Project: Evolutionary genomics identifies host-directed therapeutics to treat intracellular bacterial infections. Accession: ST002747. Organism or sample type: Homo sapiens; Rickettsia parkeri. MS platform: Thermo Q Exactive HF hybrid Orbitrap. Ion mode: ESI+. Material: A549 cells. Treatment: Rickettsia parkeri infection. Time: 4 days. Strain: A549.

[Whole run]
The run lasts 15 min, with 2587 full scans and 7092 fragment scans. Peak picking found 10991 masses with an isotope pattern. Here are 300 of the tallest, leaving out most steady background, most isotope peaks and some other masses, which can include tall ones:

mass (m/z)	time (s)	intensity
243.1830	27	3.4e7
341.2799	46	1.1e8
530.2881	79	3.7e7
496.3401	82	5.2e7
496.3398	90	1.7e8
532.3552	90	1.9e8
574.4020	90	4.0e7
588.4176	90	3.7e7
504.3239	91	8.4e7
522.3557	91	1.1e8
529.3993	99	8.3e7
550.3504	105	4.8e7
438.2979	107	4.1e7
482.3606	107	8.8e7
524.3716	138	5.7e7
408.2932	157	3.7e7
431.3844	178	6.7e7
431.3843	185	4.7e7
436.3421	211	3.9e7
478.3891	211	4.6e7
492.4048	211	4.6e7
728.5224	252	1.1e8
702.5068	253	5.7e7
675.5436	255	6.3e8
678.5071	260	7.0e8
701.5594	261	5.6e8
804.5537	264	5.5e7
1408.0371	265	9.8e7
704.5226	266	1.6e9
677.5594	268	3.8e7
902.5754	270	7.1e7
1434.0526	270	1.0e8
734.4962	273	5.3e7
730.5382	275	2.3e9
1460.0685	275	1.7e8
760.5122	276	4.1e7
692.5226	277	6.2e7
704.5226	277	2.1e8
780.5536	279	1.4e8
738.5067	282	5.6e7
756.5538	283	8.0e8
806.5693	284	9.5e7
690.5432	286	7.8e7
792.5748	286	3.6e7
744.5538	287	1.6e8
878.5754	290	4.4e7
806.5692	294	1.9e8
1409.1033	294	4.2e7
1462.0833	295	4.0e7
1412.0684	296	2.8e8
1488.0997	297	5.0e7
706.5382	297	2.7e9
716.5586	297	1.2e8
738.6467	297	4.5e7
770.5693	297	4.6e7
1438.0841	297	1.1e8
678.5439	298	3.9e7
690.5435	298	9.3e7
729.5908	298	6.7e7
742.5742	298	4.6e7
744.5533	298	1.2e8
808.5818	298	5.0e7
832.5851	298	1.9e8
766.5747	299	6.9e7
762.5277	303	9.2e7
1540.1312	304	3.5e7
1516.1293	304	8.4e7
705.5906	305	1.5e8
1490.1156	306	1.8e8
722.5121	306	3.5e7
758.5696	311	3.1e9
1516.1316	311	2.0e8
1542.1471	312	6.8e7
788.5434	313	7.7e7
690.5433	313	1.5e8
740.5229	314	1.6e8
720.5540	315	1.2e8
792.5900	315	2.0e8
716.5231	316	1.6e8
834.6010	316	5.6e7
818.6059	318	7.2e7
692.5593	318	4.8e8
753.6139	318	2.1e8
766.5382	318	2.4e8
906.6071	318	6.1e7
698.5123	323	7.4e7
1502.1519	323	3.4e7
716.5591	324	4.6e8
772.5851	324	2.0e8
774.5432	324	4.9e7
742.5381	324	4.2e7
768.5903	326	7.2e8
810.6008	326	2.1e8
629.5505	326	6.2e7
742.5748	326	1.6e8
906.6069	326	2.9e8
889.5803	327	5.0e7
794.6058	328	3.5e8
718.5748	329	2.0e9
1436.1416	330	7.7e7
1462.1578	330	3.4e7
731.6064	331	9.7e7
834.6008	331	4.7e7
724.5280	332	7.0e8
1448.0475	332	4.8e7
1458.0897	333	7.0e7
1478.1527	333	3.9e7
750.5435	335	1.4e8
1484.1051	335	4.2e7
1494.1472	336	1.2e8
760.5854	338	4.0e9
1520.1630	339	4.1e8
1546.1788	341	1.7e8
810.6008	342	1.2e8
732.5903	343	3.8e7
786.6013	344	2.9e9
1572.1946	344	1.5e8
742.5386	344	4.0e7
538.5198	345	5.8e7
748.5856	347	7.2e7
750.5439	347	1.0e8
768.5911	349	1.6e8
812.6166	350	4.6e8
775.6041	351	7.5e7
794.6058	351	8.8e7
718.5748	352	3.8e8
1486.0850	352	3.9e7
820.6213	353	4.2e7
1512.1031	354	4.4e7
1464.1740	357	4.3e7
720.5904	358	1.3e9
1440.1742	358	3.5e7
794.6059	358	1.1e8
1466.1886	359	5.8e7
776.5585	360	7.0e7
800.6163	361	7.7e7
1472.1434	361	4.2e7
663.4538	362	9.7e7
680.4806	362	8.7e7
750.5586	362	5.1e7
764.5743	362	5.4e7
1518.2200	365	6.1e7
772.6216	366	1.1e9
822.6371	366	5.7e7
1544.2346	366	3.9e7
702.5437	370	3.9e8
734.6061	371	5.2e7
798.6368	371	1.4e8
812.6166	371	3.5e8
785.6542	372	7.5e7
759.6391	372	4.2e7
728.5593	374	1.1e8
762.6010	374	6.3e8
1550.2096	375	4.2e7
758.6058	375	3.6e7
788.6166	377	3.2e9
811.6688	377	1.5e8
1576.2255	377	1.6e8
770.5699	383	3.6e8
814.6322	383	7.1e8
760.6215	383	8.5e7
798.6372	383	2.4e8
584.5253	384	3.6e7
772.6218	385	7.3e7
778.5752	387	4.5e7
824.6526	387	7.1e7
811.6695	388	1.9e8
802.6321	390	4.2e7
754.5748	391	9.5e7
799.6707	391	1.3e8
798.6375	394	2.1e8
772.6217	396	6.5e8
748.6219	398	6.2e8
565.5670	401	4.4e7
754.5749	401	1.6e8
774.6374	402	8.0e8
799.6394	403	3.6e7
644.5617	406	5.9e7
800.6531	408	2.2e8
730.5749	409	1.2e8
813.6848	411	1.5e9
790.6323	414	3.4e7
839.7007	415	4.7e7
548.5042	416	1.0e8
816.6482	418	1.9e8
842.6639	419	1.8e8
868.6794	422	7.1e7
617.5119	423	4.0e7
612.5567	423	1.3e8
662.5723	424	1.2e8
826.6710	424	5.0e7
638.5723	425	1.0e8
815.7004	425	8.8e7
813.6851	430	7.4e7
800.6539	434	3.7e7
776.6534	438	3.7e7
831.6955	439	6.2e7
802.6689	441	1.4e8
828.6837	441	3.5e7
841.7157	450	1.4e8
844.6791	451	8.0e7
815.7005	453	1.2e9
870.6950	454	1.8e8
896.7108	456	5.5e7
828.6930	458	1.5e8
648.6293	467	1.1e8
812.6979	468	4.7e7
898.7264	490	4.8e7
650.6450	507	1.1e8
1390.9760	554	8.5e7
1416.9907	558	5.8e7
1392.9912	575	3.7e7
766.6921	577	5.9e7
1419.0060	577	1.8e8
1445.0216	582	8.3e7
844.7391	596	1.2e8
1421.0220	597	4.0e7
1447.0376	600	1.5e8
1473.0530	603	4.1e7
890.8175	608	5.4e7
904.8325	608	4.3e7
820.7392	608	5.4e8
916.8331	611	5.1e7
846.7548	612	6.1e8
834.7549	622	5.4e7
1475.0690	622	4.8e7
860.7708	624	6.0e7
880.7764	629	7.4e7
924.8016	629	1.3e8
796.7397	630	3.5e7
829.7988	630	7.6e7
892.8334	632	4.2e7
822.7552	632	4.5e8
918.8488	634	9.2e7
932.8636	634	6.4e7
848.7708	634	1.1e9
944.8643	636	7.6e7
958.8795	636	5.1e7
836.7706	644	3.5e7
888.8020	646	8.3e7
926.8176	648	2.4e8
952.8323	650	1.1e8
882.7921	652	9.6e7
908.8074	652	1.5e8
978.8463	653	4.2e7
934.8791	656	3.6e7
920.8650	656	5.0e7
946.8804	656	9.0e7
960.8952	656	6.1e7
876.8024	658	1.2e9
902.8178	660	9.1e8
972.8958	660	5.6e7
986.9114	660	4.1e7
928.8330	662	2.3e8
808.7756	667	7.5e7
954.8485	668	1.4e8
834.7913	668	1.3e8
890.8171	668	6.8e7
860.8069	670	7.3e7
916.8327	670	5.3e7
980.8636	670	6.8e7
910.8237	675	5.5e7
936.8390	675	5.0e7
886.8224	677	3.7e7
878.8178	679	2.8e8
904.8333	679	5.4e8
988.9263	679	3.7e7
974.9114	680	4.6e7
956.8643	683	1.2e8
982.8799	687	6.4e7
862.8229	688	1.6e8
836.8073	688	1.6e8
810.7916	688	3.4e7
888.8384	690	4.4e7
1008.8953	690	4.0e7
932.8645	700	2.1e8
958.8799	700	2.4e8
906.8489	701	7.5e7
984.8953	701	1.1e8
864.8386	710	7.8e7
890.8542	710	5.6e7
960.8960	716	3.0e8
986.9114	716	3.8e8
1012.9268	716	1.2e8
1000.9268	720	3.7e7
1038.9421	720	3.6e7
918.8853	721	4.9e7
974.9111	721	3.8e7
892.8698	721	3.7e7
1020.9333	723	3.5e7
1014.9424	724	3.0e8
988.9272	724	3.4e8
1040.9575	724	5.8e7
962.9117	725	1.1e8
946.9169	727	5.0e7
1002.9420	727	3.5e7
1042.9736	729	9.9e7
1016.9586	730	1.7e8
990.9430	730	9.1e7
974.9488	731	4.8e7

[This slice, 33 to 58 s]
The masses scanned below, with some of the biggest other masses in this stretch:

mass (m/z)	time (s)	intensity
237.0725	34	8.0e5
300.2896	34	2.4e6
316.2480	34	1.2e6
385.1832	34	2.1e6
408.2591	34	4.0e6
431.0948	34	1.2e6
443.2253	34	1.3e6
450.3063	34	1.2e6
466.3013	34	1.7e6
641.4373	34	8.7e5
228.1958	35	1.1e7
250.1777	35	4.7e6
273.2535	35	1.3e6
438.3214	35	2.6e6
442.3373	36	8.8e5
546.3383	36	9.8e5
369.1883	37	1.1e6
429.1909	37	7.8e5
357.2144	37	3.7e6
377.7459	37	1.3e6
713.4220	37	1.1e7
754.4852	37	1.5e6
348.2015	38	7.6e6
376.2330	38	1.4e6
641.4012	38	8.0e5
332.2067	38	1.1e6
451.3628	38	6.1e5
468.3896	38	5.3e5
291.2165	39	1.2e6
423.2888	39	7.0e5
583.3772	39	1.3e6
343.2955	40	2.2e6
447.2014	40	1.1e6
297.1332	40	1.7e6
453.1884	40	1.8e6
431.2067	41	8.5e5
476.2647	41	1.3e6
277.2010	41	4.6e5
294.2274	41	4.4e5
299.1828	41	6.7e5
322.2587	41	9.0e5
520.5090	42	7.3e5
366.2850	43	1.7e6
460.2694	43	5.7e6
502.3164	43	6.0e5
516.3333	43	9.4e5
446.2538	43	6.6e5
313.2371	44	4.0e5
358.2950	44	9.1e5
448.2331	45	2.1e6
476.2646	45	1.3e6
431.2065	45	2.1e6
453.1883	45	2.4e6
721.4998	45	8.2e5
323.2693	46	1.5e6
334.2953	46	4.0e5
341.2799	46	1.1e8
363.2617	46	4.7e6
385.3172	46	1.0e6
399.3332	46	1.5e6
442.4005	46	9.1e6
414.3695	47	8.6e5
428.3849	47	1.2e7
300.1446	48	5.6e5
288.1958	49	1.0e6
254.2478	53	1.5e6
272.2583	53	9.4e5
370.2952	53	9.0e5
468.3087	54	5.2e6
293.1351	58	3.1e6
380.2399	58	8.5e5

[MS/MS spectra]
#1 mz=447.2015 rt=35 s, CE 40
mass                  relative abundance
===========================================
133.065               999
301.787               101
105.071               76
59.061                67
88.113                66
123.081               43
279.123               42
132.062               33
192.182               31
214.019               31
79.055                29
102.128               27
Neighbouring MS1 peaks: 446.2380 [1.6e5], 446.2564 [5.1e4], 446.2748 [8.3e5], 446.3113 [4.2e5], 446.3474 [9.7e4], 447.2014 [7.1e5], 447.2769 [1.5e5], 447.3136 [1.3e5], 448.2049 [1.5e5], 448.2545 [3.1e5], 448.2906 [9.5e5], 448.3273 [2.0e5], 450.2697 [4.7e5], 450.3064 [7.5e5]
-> Ion C24H31O8+, likely [M+H]+ of C24H30O8; structure open. Estimated probability 0.79. Class: Benzene and substituted derivatives.
Assigned peaks: 105.071: C8H9+ | 123.081: C8H11O+ | 133.065: C9H9O+

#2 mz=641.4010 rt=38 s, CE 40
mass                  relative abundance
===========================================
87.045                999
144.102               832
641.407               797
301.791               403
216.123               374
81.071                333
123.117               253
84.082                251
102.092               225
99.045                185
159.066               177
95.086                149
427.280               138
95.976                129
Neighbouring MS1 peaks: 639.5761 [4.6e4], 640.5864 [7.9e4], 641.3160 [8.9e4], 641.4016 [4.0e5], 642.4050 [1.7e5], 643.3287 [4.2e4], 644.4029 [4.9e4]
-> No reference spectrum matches. No formula scored well. Fragments with one fitting formula: 123.117 C9H15+, 102.092 C5H12NO+, 99.045 C5H7O2+, 95.086 C7H11+, 87.045 C4H7O2+, 84.082 C5H10N+, 81.071 C6H9+. Often a marker: 84.082 (lysine or pipecolate immonium); isomers are possible.

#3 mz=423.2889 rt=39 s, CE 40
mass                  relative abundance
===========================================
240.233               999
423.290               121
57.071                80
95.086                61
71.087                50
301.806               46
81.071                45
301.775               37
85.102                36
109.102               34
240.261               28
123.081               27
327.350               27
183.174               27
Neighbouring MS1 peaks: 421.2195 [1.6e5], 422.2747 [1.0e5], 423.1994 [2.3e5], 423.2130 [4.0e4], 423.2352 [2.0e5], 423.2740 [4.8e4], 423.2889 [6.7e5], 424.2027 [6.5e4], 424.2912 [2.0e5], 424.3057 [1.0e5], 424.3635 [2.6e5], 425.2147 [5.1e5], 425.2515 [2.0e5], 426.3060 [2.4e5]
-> Tentative composition C20H43N2O5S+. The call may need more than this one scan.

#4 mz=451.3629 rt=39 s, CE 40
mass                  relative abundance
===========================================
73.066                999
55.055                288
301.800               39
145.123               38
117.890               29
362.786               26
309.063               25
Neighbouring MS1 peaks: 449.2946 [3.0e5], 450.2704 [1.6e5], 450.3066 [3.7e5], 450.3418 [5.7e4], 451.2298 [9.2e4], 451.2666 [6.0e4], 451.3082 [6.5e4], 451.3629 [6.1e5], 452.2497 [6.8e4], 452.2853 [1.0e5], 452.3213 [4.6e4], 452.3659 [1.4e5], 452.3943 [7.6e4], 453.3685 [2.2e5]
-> The ion is C24H51O7+. Estimated probability 0.98.
Assigned peaks: 55.055: C4H7+ | 73.066: C4H9O+

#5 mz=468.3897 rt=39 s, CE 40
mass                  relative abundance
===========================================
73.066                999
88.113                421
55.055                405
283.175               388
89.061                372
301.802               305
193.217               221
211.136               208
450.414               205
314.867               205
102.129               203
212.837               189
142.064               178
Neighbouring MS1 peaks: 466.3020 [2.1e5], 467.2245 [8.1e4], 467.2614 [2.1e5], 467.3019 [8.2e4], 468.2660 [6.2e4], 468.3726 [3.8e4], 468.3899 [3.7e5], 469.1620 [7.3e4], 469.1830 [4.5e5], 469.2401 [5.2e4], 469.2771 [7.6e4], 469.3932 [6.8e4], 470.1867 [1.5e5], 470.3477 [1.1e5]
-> The ion is C24H54NO7+. Another ion of the same compound would help confirm this. Estimated probability 0.96.
Assigned peaks: 55.055: C4H7+ | 73.066: C4H9O+ | 88.113: C5H14N+ | 102.129: C6H16N+

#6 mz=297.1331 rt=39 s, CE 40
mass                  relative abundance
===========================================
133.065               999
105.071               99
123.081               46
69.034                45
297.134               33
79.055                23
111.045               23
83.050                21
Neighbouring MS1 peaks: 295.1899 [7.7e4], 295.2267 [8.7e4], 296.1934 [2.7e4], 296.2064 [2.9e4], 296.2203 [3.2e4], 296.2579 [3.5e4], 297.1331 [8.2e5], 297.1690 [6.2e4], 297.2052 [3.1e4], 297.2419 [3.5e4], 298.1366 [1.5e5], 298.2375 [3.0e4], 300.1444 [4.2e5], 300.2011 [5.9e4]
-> The ion is C15H21O6+. Estimated probability 0.96.
Assigned peaks: 69.034: C4H5O+ | 105.071: C8H9+ | 123.081: C8H11O+ | 133.065: C9H9O+ | 297.134: precursor

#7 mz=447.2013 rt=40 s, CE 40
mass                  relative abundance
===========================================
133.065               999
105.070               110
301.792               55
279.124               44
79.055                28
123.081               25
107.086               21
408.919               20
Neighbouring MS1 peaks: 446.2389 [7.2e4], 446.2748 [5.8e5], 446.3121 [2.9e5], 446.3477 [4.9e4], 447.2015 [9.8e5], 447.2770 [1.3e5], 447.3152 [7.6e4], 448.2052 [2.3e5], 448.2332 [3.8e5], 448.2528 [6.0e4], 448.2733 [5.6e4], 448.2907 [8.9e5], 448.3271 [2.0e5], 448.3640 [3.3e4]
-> Ion C24H31O8+, likely [M+H]+ of C24H30O8; structure open. Estimated probability 0.79. Class: Benzene and substituted derivatives.
Assigned peaks: 105.070: C8H9+ | 133.065: C9H9O+ | 279.124: C15H19O5+

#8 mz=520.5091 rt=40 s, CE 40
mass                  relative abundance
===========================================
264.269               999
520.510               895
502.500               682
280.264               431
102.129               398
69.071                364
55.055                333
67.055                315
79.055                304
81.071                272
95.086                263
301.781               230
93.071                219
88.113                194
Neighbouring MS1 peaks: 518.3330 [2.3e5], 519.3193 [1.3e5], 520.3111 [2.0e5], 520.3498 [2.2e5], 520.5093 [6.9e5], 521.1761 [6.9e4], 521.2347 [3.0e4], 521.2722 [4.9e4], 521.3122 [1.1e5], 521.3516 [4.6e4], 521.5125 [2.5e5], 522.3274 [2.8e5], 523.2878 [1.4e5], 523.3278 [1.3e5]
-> The fragments point to ceramide: Cer 18:1;O2/16:0, C34H67NO3, [M+H-H2O]+.
Assigned peaks: 55.055: C4H7+ | 67.055: C5H7+ | 69.071: C5H9+ | 79.055: C6H7+ | 81.071: C6H9+ | 88.113: C5H14N+ | 93.071: C7H9+ | 95.086: C7H11+ | 102.129: C6H16N+ | 520.510: precursor

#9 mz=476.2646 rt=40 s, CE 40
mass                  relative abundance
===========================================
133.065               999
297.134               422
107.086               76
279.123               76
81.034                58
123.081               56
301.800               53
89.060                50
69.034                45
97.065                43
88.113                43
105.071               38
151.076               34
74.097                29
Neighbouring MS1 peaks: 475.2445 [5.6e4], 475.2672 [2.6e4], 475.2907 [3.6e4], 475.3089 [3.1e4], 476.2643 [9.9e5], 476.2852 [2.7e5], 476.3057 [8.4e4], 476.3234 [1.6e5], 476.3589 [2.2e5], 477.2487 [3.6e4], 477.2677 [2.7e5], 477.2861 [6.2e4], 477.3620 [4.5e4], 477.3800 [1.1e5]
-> Tentative composition C26H38NO7+. Estimated probability 0.52.
Assigned peaks: 69.034: C4H5O+ | 81.034: C5H5O+ | 97.065: C6H9O+ | 107.086: C8H11+ | 123.081: C8H11O+ | 133.065: C9H9O+

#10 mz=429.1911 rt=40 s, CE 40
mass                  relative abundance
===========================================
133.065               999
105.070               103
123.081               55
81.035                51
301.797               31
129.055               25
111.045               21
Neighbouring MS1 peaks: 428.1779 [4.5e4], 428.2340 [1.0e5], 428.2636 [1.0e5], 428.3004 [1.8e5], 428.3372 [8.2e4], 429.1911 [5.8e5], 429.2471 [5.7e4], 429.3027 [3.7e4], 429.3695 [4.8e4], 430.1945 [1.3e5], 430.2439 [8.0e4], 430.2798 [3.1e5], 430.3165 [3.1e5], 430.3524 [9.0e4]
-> Tentative composition C24H29O7+. Estimated probability 0.88.
Assigned peaks: 81.035: C5H5O+ | 105.070: C8H9+ | 123.081: C8H11O+ | 133.065: C9H9O+

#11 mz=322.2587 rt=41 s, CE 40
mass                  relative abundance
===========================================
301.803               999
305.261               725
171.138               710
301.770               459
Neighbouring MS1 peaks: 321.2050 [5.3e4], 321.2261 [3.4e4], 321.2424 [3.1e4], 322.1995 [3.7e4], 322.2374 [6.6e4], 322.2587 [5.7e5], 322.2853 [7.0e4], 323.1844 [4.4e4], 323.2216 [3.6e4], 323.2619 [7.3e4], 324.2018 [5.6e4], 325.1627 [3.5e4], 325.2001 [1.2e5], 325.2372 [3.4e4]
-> Tentative composition C16H36NO5+.

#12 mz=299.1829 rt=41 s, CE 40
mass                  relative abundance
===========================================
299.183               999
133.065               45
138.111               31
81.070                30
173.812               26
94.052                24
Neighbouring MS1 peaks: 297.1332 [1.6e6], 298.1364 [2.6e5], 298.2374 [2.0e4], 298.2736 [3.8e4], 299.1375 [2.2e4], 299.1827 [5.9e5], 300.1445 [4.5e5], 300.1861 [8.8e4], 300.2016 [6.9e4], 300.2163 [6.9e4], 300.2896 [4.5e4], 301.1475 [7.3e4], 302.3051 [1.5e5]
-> The ion is C14H28NaO5+. Another ion of the same compound would help confirm this.

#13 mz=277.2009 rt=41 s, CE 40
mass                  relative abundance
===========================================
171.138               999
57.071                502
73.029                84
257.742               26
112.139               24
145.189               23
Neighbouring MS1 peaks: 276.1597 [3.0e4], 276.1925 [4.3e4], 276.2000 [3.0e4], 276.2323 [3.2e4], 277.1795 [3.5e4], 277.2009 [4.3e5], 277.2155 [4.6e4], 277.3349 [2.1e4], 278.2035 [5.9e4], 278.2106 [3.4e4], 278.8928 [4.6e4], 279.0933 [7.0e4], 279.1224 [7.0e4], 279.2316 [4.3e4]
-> Elutes with scan 12, and together they fit one molecule, C14H28O5, as [M+Na]+ there and [M+H]+ here. So this ion is probably C14H29O5+.
Possible structures for C14H28O5 [M+H]+ (probability): 2-[2-(2-hydroxyethoxy)ethoxy]ethyl 2-propylpentanoate, CCCC(CCC)C(=O)OCCOCCOCCO, p=0.19 | 2-[2-(2-hydroxyethoxy)ethoxy]ethyl 2-ethylhexanoate, CCCCC(CC)C(=O)OCCOCCOCCO, p=0.10 | other, p=0.71
Assigned peaks: 57.071: C4H9+ | 73.029: C3H5O2+ | 171.138: C10H19O2+

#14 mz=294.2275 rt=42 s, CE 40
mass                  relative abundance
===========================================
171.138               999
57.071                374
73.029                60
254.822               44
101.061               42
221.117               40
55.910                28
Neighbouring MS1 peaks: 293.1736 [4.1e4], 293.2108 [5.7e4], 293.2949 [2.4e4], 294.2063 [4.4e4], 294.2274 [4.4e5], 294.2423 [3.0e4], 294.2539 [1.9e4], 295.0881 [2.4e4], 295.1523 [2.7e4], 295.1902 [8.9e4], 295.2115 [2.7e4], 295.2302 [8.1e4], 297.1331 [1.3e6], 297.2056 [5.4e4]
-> Elutes with scan 13, and the two masses fit one molecule, C14H28O5, as [M+H]+ there and [M+NH4]+ here. The ion is then C14H32NO5+.

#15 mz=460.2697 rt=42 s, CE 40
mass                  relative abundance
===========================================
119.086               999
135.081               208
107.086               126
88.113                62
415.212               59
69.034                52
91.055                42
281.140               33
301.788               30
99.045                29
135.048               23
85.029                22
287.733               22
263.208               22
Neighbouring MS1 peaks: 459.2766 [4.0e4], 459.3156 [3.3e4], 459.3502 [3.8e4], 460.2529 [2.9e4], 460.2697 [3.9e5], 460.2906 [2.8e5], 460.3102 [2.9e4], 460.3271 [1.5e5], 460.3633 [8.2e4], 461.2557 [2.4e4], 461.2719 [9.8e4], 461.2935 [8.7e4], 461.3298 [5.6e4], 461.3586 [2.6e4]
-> Tentative composition C26H38NO6+. A better scan would help confirm this. Estimated probability 0.70. The spectrum may be mixed.
Assigned peaks: 69.034: C4H5O+ | 91.055: C7H7+ | 107.086: C8H11+ | 119.086: C9H11+ | 135.081: C9H11O+

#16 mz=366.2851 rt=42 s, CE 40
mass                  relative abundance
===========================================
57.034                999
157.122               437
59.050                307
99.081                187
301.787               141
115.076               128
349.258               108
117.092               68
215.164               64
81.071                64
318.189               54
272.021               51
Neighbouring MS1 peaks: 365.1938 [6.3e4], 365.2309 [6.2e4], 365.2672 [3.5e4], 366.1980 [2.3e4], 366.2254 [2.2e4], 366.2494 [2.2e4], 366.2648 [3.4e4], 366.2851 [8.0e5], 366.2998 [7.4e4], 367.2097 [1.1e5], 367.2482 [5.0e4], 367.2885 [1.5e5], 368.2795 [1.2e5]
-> Ion C18H40NO6+, likely [M+NH4]+ of C18H36O6; structure open. Estimated probability 0.98.
Possible structures for C18H36O6 [M+NH4]+ (probability): C=CCOCC(C)OCC(C)OCC(C)OCC(C)OCC(C)O, p=0.38 | C=CCOC(C)COC(C)COC(C)COC(C)COC(C)CO, p=0.17 | CC1COC(C)COC(C)COC(C)COC(C)COC(C)CO1, p=0.16 | other, p=0.29
Assigned peaks: 57.034: C3H5O+ | 59.050: C3H7O+ | 81.071: C6H9+ | 99.081: C6H11O+ | 115.076: C6H11O2+ | 117.092: C6H13O2+ | 157.122: C9H17O2+

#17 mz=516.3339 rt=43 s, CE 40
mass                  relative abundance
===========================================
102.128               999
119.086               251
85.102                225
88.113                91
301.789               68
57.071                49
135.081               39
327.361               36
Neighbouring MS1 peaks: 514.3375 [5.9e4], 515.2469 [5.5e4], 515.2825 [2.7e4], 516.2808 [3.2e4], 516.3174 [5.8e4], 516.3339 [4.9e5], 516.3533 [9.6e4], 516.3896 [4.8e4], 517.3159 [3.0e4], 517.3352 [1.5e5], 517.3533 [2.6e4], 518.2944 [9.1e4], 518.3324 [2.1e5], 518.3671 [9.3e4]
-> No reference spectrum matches. Ranked ion formulas (unconfirmed): C30H46NO6+ 0.21. Fragments with one fitting formula: 119.086 C9H11+, 102.128 C6H16N+, 88.113 C5H14N+, 85.102 C6H13+.

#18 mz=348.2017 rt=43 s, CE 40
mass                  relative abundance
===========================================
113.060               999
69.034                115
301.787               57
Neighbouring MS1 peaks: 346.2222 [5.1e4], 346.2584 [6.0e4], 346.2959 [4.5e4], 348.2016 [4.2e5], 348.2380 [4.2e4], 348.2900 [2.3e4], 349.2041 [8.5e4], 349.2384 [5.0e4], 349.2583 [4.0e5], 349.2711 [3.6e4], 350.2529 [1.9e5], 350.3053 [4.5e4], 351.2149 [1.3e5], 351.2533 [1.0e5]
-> [M+NH4]+ of C16H26O7; a weak lead is Tetraethylene glycol dimethacrylate, C=C(C)C(=O)OCCOCCOCCOCCOC(=O)C(=C)C or something close to it. Estimated probability 0.52.
Possible structures for C16H26O7 [M+NH4]+ (probability): Tetraethylene glycol dimethacrylate, C=C(C)C(=O)OCCOCCOCCOCCOC(=O)C(=C)C, p=0.33 | other, p=0.67
Assigned peaks: 69.034: C4H5O+ | 113.060: C6H9O2+

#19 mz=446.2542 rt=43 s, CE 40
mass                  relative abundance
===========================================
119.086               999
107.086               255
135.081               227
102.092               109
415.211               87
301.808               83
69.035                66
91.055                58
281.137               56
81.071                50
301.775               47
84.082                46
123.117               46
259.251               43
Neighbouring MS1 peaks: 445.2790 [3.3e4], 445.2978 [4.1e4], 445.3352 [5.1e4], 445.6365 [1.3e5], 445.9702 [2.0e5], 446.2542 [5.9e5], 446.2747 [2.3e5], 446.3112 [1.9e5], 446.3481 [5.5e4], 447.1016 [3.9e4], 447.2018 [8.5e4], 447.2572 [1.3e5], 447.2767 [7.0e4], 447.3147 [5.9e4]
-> Ion C25H36NO6+, likely [M+NH4]+ of C25H32O6; structure open. Estimated probability 0.87. The spectrum may be mixed.
Possible structures for C25H32O6 [M+NH4]+ (probability): Cc1ccc(C2OC(C(O)CO)C3OC(c4ccc(C)c(C)c4)OC(C)C3O2)cc1C, p=0.13 | Cc1ccc(C2OC3COC(c4ccc(C(C)C)cc4)OC3C(C(O)CO)O2)cc1C, p=0.09 | Cc1ccc(C2OCC3OC(c4ccc(C(C)C)cc4)OC(C(O)CO)C3O2)cc1C, p=0.05 | other, p=0.73
Assigned peaks: 69.035: C4H5O+ | 81.071: C6H9+ | 91.055: C7H7+ | 107.086: C8H11+ | 119.086: C9H11+ | 123.117: C9H15+ | 135.081: C9H11O+

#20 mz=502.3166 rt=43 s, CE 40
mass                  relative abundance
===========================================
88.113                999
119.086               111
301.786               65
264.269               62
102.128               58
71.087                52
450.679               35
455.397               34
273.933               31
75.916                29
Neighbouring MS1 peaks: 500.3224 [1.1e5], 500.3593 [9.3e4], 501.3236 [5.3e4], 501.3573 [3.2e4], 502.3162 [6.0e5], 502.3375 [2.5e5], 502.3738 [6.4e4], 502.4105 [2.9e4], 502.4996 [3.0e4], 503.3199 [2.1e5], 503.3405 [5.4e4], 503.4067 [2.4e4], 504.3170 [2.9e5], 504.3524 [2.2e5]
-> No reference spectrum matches. Ranked ion formulas (unconfirmed): C29H44NO6+ 0.40. Fragments with one fitting formula: 119.086 C9H11+, 102.128 C6H16N+, 88.113 C5H14N+.

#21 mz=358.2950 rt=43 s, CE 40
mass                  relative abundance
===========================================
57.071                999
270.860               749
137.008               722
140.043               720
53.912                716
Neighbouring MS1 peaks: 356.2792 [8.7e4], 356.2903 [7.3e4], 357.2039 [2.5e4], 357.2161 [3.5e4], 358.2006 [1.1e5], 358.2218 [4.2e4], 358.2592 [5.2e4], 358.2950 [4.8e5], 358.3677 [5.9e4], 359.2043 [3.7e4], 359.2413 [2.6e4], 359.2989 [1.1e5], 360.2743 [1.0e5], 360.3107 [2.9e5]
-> The ion is C20H40NO4+.

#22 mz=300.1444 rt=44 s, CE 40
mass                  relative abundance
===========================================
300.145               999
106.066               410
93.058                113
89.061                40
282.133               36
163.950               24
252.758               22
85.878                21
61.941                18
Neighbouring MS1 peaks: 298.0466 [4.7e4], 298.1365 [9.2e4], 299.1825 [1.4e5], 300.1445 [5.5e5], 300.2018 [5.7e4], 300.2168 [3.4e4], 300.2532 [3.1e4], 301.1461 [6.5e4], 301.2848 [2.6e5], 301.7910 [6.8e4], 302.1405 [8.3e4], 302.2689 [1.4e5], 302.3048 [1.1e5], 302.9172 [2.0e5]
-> Formula only (level 4): C14H21NO6, [M+H]+.
Assigned peaks: 89.061: C4H9O2+ | 93.058: C6H7N+• | 106.066: C7H8N+ | 300.145: precursor

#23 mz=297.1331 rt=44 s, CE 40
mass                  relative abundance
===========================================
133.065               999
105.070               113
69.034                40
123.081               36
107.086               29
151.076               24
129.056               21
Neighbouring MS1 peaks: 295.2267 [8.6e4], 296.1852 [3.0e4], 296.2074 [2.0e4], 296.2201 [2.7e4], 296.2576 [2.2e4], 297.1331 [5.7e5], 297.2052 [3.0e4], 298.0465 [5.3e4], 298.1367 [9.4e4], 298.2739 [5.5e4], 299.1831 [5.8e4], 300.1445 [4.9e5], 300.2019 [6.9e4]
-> The ion is C15H21O6+. Estimated probability 0.96.
Assigned peaks: 69.034: C4H5O+ | 105.070: C8H9+ | 133.065: C9H9O+

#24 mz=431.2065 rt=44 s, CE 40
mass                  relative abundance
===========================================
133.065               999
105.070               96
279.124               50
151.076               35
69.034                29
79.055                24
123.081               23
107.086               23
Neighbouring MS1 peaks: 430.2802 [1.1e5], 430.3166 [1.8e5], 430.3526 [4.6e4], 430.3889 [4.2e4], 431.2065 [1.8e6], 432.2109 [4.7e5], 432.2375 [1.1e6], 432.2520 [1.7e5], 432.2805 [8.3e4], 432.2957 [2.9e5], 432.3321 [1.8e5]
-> Ion C24H31O7+, likely [M+H]+ of C24H30O7; structure open. Estimated probability 0.91. Class: Benzene and substituted derivatives.
Assigned peaks: 105.070: C8H9+ | 133.065: C9H9O+

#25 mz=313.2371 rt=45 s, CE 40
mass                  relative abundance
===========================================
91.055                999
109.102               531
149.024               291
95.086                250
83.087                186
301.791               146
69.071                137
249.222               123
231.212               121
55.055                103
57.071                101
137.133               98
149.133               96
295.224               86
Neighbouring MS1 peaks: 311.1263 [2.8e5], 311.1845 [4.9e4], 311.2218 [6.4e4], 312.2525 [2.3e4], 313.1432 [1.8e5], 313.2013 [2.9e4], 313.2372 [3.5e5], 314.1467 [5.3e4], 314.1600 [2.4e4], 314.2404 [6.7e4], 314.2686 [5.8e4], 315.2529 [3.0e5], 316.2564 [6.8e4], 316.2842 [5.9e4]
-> The ion is C18H33O4+. Estimated probability 0.94.
Assigned peaks: 55.055: C4H7+ | 57.071: C4H9+ | 69.071: C5H9+ | 83.087: C6H11+ | 91.055: C7H7+ | 95.086: C7H11+ | 109.102: C8H13+ | 137.133: C10H17+ | 149.133: C11H17+ | 231.212: C17H27+ | 249.222: C17H29O+ (CH2O2 + H2O lost)

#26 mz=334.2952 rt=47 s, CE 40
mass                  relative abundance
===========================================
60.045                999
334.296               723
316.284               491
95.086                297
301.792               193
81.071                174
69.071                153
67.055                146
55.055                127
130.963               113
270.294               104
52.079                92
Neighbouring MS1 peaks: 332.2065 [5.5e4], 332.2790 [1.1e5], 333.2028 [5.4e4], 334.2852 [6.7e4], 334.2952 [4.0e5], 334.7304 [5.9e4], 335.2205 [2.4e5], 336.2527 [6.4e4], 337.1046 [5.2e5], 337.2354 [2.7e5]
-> Ion C18H40NO4+, likely [M+H]+ of C18H39NO4; structure open. Estimated probability 0.96.
Assigned peaks: 55.055: C4H7+ | 60.045: C2H6NO+ | 67.055: C5H7+ | 69.071: C5H9+ | 81.071: C6H9+ | 95.086: C7H11+ | 334.296: precursor

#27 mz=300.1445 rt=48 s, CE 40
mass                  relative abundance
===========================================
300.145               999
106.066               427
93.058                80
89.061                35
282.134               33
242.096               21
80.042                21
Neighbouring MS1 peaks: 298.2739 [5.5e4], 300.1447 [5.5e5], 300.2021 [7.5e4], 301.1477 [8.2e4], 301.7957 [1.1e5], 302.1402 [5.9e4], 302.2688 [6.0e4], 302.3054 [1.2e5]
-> C14H22NO6+ fits the precursor's mass; [M+H]+ of C14H21NO6. Structure not assigned.
Assigned peaks: 89.061: C4H9O2+ | 93.058: C6H7N+• | 106.066: C7H8N+ | 300.145: precursor

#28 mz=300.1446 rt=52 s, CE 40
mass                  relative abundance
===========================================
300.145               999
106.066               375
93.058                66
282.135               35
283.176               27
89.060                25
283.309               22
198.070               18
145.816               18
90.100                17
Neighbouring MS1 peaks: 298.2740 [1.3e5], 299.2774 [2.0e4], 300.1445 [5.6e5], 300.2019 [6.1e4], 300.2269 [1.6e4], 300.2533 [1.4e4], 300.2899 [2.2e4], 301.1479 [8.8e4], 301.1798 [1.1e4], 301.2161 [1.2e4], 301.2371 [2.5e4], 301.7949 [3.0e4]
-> Formula C14H21NO6 ([M+H]+), rings plus double bonds: 5. No structure assigned.
Assigned peaks: 89.060: C4H9O2+ | 93.058: C6H7N+• | 106.066: C7H8N+ | 282.135: C14H20NO5+ (H2O lost) | 300.145: precursor

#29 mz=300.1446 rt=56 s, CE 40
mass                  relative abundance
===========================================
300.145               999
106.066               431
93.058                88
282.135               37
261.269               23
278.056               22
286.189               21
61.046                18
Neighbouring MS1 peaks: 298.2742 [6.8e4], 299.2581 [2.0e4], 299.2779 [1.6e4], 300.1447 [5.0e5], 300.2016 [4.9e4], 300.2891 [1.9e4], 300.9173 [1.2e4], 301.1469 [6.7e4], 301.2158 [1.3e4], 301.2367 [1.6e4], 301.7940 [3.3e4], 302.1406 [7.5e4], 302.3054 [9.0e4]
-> Best formula C14H21NO6 as [M+H]+; not identified further.
Assigned peaks: 93.058: C6H7N+• | 106.066: C7H8N+ | 282.135: C14H20NO5+ (H2O lost) | 300.145: precursor

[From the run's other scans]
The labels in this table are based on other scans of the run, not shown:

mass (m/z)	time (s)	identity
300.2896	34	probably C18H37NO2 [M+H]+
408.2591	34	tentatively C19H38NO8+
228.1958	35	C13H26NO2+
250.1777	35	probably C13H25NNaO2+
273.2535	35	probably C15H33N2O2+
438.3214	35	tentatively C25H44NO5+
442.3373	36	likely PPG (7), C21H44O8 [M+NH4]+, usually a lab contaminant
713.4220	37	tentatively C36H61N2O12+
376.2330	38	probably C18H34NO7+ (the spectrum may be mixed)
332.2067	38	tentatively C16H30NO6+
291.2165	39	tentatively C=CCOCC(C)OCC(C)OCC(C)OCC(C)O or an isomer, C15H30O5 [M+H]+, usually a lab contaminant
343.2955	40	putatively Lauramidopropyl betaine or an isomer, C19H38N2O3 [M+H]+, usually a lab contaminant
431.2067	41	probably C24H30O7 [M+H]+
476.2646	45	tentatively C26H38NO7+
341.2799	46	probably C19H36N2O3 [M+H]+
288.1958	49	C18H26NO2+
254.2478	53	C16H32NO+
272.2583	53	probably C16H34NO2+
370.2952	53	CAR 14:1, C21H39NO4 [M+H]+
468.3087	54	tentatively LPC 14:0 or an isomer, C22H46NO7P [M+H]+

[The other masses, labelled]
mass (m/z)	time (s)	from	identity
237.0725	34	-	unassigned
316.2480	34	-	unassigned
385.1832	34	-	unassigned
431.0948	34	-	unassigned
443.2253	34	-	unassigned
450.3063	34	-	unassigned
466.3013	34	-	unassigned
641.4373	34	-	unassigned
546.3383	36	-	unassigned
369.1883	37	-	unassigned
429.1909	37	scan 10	tentatively C24H29O7+
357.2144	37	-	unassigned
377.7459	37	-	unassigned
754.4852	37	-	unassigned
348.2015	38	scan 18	tentatively Tetraethylene glycol dimethacrylate or an isomer, C16H26O7 [M+NH4]+, usually a lab contaminant
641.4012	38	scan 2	unassigned
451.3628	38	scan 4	C24H51O7+
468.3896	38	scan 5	probably C24H54NO7+
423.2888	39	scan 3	tentatively C20H43N2O5S+
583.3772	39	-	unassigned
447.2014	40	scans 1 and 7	probably C24H30O8 [M+H]+
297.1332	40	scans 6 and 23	C15H21O6+
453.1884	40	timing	probably [M+Na]+ of the molecule that gives 431.2067 (C24H30O7)
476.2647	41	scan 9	tentatively C26H38NO7+
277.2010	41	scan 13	probably C14H28O5 [M+H]+
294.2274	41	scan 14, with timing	probably [M+NH4]+ of the molecule that gives 277.2010 (C14H28O5)
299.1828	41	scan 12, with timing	probably [M+Na]+ of the molecule that gives 277.2010 (C14H28O5)
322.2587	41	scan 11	tentatively C16H36NO5+
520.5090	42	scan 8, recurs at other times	Cer 18:1;O2/16:0, C34H67NO3 [M+H-H2O]+ (perhaps background, or a peak's tail)
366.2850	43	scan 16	probably C18H36O6 [M+NH4]+
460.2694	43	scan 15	tentatively C26H38NO6+ (the spectrum may be mixed)
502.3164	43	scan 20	unassigned
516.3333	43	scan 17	unassigned
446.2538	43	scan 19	probably C25H32O6 [M+NH4]+ (the spectrum may be mixed)
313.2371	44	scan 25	C18H33O4+
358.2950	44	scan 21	probably C20H40NO4+
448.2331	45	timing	probably [M+NH4]+ of the molecule that gives 431.2065 (C24H30O7)
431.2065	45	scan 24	probably C24H30O7 [M+H]+
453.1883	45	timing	probably [M+Na]+ of the molecule that gives 431.2065 (C24H30O7)
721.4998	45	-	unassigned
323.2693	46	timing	probably [M+H-H2O]+ of the molecule that gives 341.2799 (C19H36N2O3)
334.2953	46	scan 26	probably C18H39NO4 [M+H]+
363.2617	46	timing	probably [M+Na]+ of the molecule that gives 341.2799 (C19H36N2O3)
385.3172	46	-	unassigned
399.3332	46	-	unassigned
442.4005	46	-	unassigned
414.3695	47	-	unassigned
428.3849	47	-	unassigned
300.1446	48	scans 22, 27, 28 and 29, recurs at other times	probably C14H21NO6 [M+H]+ (perhaps background, or a peak's tail)
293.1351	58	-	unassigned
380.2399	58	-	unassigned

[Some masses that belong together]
- At 41 s, 2 masses probably come from one molecule, C24H30O7: 431.2067 [M+H]+ and 453.1884 [M+Na]+.
- At 41 s, 3 masses probably come from one molecule, C14H28O5: 277.2010 [M+H]+, 299.1828 [M+Na]+ and 294.2274 [M+NH4]+.
- At 45 s, 3 masses probably come from one molecule, C24H30O7: 431.2065 [M+H]+, 453.1883 [M+Na]+ and 448.2331 [M+NH4]+.
- At 46 s, 3 masses probably come from one molecule, C19H36N2O3: 341.2799 [M+H]+, 363.2617 [M+Na]+ and 323.2693 [M+H-H2O]+.